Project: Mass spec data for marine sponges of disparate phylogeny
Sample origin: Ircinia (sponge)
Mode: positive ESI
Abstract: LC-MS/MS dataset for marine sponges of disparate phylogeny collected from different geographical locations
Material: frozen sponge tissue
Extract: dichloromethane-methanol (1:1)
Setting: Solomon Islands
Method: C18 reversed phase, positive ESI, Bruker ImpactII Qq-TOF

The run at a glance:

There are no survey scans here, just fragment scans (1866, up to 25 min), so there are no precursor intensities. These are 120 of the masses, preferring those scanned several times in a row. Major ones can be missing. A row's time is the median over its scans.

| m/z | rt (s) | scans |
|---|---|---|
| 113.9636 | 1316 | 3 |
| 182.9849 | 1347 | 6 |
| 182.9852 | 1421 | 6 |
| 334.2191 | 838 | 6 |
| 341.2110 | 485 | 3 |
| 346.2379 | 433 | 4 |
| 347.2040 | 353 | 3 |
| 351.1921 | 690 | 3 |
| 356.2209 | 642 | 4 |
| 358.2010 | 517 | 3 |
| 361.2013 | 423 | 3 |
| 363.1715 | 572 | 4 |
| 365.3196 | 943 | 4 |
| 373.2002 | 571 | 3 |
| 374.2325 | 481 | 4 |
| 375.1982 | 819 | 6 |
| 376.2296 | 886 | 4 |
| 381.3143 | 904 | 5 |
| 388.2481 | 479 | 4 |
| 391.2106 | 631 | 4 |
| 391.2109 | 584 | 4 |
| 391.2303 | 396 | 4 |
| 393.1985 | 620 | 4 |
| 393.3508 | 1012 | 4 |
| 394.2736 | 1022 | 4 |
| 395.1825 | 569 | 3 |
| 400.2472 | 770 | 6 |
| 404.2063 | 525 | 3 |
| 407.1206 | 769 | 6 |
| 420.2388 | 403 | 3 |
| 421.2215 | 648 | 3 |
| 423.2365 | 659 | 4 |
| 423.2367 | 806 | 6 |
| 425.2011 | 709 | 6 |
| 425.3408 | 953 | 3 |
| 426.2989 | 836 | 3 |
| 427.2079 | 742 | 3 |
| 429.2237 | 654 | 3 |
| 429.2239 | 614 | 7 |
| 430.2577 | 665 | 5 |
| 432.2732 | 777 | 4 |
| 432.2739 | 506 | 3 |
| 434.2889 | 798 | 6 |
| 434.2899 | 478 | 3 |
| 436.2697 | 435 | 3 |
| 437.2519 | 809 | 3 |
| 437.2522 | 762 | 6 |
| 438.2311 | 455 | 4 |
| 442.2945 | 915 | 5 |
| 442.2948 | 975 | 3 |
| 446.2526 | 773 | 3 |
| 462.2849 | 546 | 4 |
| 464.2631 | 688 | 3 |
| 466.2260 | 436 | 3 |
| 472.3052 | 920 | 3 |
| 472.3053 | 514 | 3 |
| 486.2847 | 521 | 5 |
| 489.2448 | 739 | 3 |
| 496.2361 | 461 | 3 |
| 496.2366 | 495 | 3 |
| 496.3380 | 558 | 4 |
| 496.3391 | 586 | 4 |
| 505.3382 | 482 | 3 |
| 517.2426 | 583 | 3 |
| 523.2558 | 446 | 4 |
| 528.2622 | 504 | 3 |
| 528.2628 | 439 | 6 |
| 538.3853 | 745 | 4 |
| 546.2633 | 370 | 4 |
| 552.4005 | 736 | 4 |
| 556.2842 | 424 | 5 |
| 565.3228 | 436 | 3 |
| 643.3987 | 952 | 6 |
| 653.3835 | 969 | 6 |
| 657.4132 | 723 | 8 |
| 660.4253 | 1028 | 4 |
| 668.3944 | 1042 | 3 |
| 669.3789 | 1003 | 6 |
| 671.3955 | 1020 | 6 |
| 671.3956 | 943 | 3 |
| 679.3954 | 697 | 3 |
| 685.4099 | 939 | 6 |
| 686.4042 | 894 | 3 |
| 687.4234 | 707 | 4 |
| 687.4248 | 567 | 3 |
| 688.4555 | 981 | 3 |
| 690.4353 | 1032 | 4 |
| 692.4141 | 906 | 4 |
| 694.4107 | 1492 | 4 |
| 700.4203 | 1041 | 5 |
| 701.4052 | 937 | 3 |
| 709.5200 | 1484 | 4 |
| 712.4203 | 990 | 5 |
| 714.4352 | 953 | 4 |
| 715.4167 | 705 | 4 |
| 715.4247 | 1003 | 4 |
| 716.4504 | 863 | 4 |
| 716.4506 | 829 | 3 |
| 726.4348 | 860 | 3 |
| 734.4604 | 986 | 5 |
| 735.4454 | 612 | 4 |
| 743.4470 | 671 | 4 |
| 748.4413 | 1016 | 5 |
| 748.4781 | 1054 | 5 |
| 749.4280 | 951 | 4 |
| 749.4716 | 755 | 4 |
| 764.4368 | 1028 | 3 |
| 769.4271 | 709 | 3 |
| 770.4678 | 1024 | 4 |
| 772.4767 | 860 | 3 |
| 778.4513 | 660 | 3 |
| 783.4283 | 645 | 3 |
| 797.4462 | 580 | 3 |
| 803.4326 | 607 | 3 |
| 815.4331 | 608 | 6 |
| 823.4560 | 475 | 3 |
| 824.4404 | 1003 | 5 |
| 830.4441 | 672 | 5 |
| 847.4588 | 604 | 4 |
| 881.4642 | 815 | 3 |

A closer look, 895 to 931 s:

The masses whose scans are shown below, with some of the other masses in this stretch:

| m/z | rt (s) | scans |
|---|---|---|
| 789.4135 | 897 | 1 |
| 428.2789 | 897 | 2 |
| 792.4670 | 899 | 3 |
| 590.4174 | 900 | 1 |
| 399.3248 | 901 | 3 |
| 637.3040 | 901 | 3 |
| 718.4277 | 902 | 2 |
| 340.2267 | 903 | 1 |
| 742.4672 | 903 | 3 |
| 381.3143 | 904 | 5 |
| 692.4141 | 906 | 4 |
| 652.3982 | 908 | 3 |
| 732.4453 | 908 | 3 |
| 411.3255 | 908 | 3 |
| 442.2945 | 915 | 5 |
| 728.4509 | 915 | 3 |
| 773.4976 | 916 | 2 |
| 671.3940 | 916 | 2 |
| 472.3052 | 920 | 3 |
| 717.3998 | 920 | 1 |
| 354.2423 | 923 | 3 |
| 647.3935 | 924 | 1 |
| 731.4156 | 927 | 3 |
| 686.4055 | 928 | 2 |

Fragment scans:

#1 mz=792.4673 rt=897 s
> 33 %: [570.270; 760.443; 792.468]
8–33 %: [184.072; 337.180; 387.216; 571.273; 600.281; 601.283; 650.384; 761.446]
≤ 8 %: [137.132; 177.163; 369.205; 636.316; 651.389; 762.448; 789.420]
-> Neutral losses: CH4O to 760.443. No formula scored well. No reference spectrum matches.

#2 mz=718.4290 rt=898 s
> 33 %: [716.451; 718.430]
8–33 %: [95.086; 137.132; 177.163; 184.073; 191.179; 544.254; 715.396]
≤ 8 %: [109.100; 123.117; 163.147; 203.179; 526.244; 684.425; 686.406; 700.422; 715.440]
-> Fragments with one fitting formula: 123.117 C9H15+, 95.086 C7H11+. No formula scored well. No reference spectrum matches.

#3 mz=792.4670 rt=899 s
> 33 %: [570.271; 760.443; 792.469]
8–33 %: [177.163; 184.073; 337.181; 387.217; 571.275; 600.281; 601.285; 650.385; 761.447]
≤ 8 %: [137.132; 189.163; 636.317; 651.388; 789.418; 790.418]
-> Neutral losses: CH4O to 760.443. No formula scored well. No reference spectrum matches.

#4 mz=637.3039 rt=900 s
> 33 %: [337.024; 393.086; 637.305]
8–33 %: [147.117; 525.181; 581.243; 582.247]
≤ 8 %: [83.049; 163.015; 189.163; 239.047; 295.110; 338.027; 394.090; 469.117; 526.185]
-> Best ion formula, uncertain: C33H51O8P2+.
Candidates for C33H50O8P2 [M+H]+, with the chance of each:
0.47 CC(C)(C)c1ccc(OP2(=O)OCC3(CO2)COP(=O)(Oc2ccc(C(C)(C)C)cc2C(C)(C)C)OC3)c(C(C)(C)C)c1
0.53 none of these
Peak formulas, by exact mass:
83.049: C5H7O+
147.117: C11H15+
163.015: C5H8O4P+
189.163: C14H21+
393.086: C15H23O8P2+
469.117: C21H27O8P2+
525.181: C25H35O8P2+
581.243: C29H43O8P2+
637.305: C33H51O8P2+ precursor

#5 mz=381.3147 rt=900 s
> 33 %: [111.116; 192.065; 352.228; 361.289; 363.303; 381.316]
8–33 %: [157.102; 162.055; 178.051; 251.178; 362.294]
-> Ion formula C27H41O+; adduct and structure open. This scan alone may not settle the call.

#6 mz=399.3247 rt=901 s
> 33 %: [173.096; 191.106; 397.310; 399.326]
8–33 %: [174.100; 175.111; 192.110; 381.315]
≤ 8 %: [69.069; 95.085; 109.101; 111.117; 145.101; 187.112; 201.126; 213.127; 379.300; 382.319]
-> Likely formula C27H42O2 ([M+H]+, ion C27H43O2+).
Candidates for C27H42O2 [M+H]+, with the chance of each:
0.44 CC(C)CCCC(C)C1CCC2C3=C(CCC21C)C1(C)CCC(O)CC1=CC3=O
0.06 CC1=C(C=CC2=CCCC3(C)C2CCC3C(C)CCCC(C)C)CC(O)CC1=O
0.50 none of these
Peak formulas, by exact mass:
69.069: C5H9+
95.085: C7H11+
109.101: C8H13+
111.117: C8H15+
145.101: C11H13+
173.096: C12H13O+
175.111: C12H15O+
187.112: C13H15O+
191.106: C12H15O2+
201.126: C14H17O+
213.127: C15H17O+
381.315: C27H41O+
399.326: C27H43O2+ precursor

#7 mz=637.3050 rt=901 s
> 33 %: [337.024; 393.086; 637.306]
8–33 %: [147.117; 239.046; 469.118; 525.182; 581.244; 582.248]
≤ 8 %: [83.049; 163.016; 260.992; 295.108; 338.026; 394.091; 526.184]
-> Best ion formula, uncertain: C33H51O8P2+.
Candidates for C33H50O8P2 [M+H]+, with the chance of each:
0.47 CC(C)(C)c1ccc(OP2(=O)OCC3(CO2)COP(=O)(Oc2ccc(C(C)(C)C)cc2C(C)(C)C)OC3)c(C(C)(C)C)c1
0.53 none of these
Peak formulas, by exact mass:
83.049: C5H7O+
147.117: C11H15+
163.016: C5H8O4P+
239.046: C11H12O4P+
393.086: C15H23O8P2+
469.118: C21H27O8P2+
525.182: C25H35O8P2+
581.244: C29H43O8P2+
637.306: C33H51O8P2+ precursor

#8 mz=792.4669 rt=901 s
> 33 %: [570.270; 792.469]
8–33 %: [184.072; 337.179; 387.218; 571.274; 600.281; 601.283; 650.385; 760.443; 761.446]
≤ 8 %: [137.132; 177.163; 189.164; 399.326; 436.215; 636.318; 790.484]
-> Neutral losses: CH4O to 760.443. No formula scored well. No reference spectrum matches.

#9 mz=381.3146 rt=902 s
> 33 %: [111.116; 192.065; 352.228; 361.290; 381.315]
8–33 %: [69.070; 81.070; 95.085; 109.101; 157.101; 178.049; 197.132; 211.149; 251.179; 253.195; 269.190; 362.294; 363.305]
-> Ion formula C27H41O+; adduct and structure open. Class: Steroids and steroid derivatives. This scan alone may not settle the call.
Peak formulas, by exact mass:
69.070: C5H9+
81.070: C6H9+
95.085: C7H11+
109.101: C8H13+
111.116: C8H15+
157.101: C12H13+
197.132: C15H17+
211.149: C16H19+
251.179: C19H23+
253.195: C19H25+
269.190: C19H25O+
363.305: C27H39+
381.315: C27H41O+ precursor

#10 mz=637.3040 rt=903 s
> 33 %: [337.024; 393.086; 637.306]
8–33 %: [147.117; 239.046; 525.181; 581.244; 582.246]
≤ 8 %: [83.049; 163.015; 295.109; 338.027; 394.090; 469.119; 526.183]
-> Best ion formula, uncertain: C33H51O8P2+.
Candidates for C33H50O8P2 [M+H]+, with the chance of each:
0.47 CC(C)(C)c1ccc(OP2(=O)OCC3(CO2)COP(=O)(Oc2ccc(C(C)(C)C)cc2C(C)(C)C)OC3)c(C(C)(C)C)c1
0.53 none of these
Peak formulas, by exact mass:
83.049: C5H7O+
147.117: C11H15+
163.015: C5H8O4P+
393.086: C15H23O8P2+
469.119: C21H27O8P2+
525.181: C25H35O8P2+
581.244: C29H43O8P2+
637.306: C33H51O8P2+ precursor

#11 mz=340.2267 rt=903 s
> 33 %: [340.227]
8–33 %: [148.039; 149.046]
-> Reads as siloxane background ion. This scan alone may not settle the call.

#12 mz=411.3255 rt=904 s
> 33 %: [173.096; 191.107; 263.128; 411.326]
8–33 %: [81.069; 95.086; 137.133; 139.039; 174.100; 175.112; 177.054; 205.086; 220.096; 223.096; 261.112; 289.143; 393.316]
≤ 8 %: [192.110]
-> Ion formula C28H43O2+; adduct and structure open. Class: Steroids and steroid derivatives.
Peak formulas, by exact mass:
81.069: C6H9+
95.086: C7H11+
173.096: C12H13O+
175.112: C12H15O+
191.107: C12H15O2+
393.316: C28H41O+
411.326: C28H43O2+ precursor

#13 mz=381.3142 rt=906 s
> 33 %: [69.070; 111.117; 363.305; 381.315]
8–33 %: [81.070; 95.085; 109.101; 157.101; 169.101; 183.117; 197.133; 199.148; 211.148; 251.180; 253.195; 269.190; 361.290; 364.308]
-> Ion formula C27H41O+; adduct and structure open. Class: Steroids and steroid derivatives.
Peak formulas, by exact mass:
69.070: C5H9+
81.070: C6H9+
95.085: C7H11+
109.101: C8H13+
111.117: C8H15+
157.101: C12H13+
169.101: C13H13+
183.117: C14H15+
197.133: C15H17+
199.148: C15H19+
211.148: C16H19+
251.180: C19H23+
253.195: C19H25+
269.190: C19H25O+
363.305: C27H39+
381.315: C27H41O+ precursor

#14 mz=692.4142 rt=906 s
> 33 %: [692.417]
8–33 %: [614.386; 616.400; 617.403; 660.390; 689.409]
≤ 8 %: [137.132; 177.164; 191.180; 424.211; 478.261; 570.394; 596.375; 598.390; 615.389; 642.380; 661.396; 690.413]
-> Neutral losses: CH4O to 660.390. No formula scored well. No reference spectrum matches.

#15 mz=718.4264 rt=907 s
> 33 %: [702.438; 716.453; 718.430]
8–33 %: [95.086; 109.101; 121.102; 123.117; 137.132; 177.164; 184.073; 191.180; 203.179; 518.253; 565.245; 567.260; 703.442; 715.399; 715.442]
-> Fragments with one fitting formula: 123.117 C9H15+, 121.102 C9H13+, 109.101 C8H13+, 95.086 C7H11+. No formula scored well. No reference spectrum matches.

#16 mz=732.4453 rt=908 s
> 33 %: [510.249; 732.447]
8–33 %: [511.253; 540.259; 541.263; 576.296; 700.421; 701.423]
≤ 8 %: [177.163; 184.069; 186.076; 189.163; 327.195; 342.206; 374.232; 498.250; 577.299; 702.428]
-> Neutral losses: CH4O to 700.421. No formula scored well. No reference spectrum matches.

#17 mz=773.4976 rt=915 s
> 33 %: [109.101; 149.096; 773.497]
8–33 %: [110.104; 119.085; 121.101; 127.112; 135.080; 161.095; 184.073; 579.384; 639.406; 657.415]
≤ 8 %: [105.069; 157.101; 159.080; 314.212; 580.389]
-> Likely formula C48H68O8 ([M+H]+, ion C48H69O8+). Class: Prenol lipids.
Candidates for C48H68O8 [M+H]+, with the chance of each:
0.44 19'-Hexanoyloxyfucoxanthin, CCCCCC(=O)OCC(C=C=C1C(C)(C)CC(OC(C)=O)CC1(C)O)=CC=CC(C)=CC=CC=C(C)C=CC=C(C)C(=O)CC12OC1(C)CC(O)CC2(C)C
0.06 CCCCCC(=O)OCC(=CC=CC(C)=CC=CC=C(C)C=CC=C(C)C=C=C1C(C)(C)CC(OC(C)=O)CC1(C)O)C(=O)CC12OC1(C)CC(O)CC2(C)C
0.50 none of these
Peak formulas, by exact mass:
105.069: C8H9+
109.101: C8H13+
119.085: C9H11+
121.101: C9H13+
127.112: C8H15O+
135.080: C9H11O+
149.096: C10H13O+
157.101: C12H13+
159.080: C11H11O+
161.095: C11H13O+
639.406: C42H55O5+
657.415: C42H57O6+
773.497: C48H69O8+ precursor

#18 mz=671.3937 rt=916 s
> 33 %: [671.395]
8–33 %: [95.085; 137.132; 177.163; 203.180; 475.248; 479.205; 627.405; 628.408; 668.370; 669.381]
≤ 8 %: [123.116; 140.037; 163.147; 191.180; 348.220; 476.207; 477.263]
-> Neutral losses: CO2 to 627.405. Fragments with one fitting formula: 123.116 C9H15+. No formula scored well. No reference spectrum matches.

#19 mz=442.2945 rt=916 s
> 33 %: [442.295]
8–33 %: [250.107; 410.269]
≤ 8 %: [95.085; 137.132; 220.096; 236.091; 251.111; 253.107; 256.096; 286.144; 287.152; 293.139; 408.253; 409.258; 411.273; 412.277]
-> Neutral losses: CH4O to 410.269. Ranked ion formulas (unconfirmed): C27H40NO4+, score 0.62. The first would be C27H39NO4 as [M+H]+. Assuming C27H40NO4+: peaks explained: 410.269 C26H36NO3+, 408.253 C26H34NO3+, 286.144 C17H20NO3+, 256.096 C15H14NO3+, 250.107 C13H16NO4+, 236.091 C12H14NO4+, 220.096 C12H14NO3+, 95.085 C7H11+. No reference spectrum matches.

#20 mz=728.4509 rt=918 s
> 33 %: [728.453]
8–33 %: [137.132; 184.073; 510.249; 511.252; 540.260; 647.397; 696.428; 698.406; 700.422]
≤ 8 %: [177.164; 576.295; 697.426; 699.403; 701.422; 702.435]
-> Neutral losses: C2H4 to 700.422. No formula scored well. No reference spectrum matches.

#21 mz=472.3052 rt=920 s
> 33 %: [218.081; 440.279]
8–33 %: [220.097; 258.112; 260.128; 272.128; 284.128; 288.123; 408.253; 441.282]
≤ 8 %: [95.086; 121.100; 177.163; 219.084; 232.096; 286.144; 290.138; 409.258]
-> Likely formula C28H41NO5 ([M+H]+, ion C28H42NO5+).
Peak formulas, by exact mass:
95.086: C7H11+
121.100: C9H13+
218.081: C12H12NO3+
220.097: C12H14NO3+
232.096: C13H14NO3+
258.112: C15H16NO3+
260.128: C15H18NO3+
272.128: C16H18NO3+
284.128: C17H18NO3+
286.144: C17H20NO3+
288.123: C16H18NO4+
290.138: C16H20NO4+
408.253: C26H34NO3+
440.279: C27H38NO4+

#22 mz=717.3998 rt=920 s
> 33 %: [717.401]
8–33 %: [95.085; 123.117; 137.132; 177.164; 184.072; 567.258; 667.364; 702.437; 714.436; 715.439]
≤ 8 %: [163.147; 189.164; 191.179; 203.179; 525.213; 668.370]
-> Fragments with one fitting formula: 123.117 C9H15+, 95.085 C7H11+. No formula scored well. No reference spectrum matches.

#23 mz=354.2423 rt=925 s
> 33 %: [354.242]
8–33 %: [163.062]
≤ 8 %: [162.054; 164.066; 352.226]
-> Likely formula C23H31NO2 ([M+H]+, ion C23H32NO2+).
Candidates for C23H31NO2 [M+H]+, with the chance of each:
0.13 CC1CCC2C(C)(C)CCCC23Oc2c(ccc4c2CNC4=O)CC13C
0.12 CC1=CCCC2C1(C)CCC(C)C2(C)Cc1cc(O)cc2nc(C)oc12
0.75 none of these
Peak formulas, by exact mass:
162.054: C9H8NO2+
354.242: C23H32NO2+ precursor

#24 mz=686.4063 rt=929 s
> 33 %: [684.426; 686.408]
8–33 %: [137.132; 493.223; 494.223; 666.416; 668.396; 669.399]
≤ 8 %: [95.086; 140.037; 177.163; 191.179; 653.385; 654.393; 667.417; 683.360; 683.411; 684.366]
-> Neutral losses: H2O to 668.396. Fragments with one fitting formula: 95.086 C7H11+. No formula scored well. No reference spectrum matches.

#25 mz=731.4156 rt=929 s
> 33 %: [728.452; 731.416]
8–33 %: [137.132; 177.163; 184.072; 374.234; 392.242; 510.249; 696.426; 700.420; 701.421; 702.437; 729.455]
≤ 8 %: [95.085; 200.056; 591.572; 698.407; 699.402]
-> Fragments with one fitting formula: 95.085 C7H11+. No formula scored well. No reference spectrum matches.

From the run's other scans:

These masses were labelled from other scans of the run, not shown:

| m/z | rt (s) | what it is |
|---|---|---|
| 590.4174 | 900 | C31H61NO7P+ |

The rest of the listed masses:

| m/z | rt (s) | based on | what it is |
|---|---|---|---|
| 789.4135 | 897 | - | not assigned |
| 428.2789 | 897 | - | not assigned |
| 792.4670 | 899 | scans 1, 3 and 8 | not assigned |
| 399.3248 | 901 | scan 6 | probably C27H42O2 [M+H]+ |
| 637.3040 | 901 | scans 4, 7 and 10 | tentatively C33H51O8P2+ |
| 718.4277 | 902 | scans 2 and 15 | not assigned |
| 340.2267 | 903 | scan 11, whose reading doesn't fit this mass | not assigned |
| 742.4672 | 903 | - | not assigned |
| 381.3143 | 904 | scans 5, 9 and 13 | probably C27H41O+ |
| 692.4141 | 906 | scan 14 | not assigned |
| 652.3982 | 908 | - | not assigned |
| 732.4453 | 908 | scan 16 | not assigned |
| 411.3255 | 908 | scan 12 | C28H43O2+ |
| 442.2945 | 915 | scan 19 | not assigned |
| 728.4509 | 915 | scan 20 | not assigned |
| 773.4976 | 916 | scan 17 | probably C48H68O8 [M+H]+ |
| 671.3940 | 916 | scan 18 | not assigned |
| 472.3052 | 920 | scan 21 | probably C28H41NO5 [M+H]+ |
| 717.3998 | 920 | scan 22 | not assigned |
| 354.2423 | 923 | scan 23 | probably C23H31NO2 [M+H]+ |
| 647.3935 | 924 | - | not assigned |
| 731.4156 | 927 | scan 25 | not assigned |
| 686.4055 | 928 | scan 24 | not assigned |